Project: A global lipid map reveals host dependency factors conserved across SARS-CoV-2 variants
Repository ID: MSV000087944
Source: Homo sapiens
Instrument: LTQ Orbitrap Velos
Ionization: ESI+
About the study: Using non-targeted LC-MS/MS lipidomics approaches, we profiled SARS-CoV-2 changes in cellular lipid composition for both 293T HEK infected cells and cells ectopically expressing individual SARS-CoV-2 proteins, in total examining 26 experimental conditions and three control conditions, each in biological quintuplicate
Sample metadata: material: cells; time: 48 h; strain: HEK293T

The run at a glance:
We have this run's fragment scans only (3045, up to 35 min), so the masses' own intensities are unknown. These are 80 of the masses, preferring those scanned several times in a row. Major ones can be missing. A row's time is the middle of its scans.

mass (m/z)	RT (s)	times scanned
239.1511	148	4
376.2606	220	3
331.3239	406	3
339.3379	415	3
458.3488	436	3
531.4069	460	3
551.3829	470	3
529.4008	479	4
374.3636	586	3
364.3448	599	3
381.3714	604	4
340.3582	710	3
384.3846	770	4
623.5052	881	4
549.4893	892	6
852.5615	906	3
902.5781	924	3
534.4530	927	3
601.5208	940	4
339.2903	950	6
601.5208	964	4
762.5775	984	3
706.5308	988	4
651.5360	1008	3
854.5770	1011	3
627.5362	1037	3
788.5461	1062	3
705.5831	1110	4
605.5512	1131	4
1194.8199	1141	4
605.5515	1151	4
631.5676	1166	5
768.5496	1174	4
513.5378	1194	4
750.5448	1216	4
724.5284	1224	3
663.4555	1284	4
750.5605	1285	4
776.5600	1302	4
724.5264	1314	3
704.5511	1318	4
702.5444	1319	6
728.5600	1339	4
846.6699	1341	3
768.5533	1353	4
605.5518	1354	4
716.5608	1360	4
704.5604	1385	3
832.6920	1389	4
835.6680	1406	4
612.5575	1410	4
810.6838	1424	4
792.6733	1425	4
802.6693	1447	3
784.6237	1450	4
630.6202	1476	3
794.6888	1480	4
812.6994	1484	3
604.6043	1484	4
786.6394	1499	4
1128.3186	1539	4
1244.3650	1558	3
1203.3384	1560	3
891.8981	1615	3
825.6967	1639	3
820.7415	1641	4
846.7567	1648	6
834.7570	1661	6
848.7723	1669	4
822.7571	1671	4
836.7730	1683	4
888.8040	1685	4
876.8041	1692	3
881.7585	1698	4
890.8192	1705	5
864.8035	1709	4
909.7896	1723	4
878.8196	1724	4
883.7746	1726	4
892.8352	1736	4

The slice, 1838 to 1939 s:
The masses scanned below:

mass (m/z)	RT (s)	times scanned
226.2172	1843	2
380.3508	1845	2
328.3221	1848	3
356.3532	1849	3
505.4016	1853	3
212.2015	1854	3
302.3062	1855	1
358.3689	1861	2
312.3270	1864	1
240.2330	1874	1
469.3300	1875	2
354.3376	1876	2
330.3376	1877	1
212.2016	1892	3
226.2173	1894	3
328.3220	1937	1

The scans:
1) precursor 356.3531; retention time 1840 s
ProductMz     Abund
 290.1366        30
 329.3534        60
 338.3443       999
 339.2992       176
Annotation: The ion is C22H46NO2+.

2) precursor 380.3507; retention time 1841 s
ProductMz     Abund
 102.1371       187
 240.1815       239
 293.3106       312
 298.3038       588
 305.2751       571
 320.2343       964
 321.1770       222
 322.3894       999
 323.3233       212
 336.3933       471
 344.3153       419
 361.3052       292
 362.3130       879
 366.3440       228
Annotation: Ion formula probably C22H47NNaO2+. This ion alone may not settle the call. Some main peaks are unassigned, so the spectrum may be mixed.

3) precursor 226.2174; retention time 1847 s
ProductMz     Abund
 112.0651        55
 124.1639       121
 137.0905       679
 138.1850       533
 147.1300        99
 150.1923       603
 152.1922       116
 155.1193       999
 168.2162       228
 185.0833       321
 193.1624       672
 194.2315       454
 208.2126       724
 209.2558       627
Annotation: Ion formula probably C14H28NO+. This scan alone may not settle the call. Some main peaks are unassigned, so the spectrum may be mixed.

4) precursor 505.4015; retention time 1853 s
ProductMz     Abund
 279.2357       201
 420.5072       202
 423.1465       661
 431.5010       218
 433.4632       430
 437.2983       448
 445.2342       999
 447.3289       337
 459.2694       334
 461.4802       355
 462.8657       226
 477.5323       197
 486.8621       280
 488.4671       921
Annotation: Ion formula probably C30H53N2O4+. This scan alone may not settle the call. Some main peaks are unassigned, so the spectrum may be mixed.

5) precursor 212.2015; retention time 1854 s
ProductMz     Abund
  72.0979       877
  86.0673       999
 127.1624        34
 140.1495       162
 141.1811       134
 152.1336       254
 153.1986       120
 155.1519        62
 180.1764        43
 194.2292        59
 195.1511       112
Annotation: Ion formula probably C13H26NO+. This scan alone may not settle the call. Some main peaks are unassigned, so the spectrum may be mixed.

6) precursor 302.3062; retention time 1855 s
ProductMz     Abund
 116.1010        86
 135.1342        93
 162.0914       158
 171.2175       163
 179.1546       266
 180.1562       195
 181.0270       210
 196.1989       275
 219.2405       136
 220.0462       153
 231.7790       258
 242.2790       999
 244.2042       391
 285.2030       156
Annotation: The ion is C18H40NO2+. Some main peaks are unassigned, so the spectrum may be mixed.

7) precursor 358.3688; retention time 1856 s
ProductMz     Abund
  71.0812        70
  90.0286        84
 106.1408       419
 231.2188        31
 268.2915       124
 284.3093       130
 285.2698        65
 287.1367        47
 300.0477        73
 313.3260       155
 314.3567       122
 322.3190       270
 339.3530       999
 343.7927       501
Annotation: The ion is C22H48NO2+.

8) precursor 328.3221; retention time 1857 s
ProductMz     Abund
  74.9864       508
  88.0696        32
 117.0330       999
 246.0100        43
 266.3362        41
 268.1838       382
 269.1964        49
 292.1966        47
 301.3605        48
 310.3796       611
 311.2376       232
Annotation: Ion formula probably C20H42NO2+. Some main peaks are unassigned, so the spectrum may be mixed.

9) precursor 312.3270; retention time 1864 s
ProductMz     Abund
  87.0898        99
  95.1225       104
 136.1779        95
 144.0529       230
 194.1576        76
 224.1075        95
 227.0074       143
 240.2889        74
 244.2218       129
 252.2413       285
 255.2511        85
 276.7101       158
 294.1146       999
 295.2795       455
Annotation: Ion formula probably C20H42NO+. This scan alone may not settle the call. Some main peaks are unassigned, so the spectrum may be mixed.

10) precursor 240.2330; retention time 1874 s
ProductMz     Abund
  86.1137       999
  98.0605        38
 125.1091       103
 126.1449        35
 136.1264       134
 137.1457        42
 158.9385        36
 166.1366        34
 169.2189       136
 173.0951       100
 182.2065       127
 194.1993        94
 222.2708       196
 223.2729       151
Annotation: Ion formula probably C15H30NO+. This ion alone may not settle the call. Some main peaks are unassigned, so the spectrum may be mixed.

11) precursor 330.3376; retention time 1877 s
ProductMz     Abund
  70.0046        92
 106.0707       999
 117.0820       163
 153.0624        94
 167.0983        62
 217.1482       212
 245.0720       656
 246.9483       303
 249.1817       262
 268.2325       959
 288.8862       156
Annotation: Ion formula probably C20H44NO2+. Some main peaks are unassigned, so the spectrum may be mixed.

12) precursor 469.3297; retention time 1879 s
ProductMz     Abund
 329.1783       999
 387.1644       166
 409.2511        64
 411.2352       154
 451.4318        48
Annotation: Ion formula probably C28H46NaO4+. This scan alone may not settle the call. Some main peaks are unassigned, so the spectrum may be mixed.

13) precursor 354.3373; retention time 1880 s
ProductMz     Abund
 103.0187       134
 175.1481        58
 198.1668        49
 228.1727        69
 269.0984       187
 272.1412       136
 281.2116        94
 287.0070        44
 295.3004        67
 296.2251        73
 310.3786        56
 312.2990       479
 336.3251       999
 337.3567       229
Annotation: Ion formula probably C22H44NO2+.

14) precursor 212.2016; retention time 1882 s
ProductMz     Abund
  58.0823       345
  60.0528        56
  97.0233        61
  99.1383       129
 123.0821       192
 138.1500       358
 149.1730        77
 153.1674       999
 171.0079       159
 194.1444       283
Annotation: Ion formula probably C13H26NO+. This scan alone may not settle the call. Some main peaks are unassigned, so the spectrum may be mixed.

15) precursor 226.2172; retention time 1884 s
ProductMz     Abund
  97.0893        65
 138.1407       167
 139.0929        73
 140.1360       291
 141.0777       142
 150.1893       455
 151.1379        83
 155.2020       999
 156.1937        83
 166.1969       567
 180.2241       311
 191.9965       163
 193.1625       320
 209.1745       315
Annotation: Ion formula probably C14H28NO+. This scan alone may not settle the call. Some main peaks are unassigned, so the spectrum may be mixed.

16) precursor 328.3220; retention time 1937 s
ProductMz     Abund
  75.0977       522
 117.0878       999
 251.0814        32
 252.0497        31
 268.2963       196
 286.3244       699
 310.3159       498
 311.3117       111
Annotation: Ion formula probably C20H42NO2+. Some main peaks are unassigned, so the spectrum may be mixed.

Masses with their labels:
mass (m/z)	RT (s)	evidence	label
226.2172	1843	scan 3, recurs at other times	tentatively C14H28NO+ (the spectrum may be mixed) (perhaps background, or a peak's tail)
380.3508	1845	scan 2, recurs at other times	tentatively C22H47NNaO2+ (the spectrum may be mixed) (perhaps background, or a peak's tail)
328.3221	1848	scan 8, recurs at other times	tentatively C20H42NO2+ (the spectrum may be mixed) (perhaps background, or a peak's tail)
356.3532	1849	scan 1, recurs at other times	probably C22H46NO2+ (perhaps background, or a peak's tail)
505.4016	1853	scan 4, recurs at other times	tentatively C30H53N2O4+ (the spectrum may be mixed) (perhaps background, or a peak's tail)
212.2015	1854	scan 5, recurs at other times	tentatively C13H26NO+ (the spectrum may be mixed) (perhaps background, or a peak's tail)
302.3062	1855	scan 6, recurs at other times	probably C18H40NO2+ (the spectrum may be mixed) (perhaps background, or a peak's tail)
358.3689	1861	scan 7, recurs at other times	probably C22H48NO2+ (perhaps background, or a peak's tail)
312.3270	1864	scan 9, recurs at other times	tentatively C20H42NO+ (the spectrum may be mixed) (perhaps background, or a peak's tail)
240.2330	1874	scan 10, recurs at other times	tentatively C15H30NO+ (the spectrum may be mixed) (perhaps background, or a peak's tail)
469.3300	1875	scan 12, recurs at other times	tentatively C28H46NaO4+ (the spectrum may be mixed) (perhaps background, or a peak's tail)
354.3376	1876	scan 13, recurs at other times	tentatively C22H44NO2+ (perhaps background, or a peak's tail)
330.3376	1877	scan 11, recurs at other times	tentatively C20H44NO2+ (the spectrum may be mixed) (perhaps background, or a peak's tail)
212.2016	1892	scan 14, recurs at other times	tentatively C13H26NO+ (the spectrum may be mixed) (perhaps background, or a peak's tail)
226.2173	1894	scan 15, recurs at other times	tentatively C14H28NO+ (the spectrum may be mixed) (perhaps background, or a peak's tail)
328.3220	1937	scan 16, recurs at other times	tentatively C20H42NO2+ (the spectrum may be mixed) (perhaps background, or a peak's tail)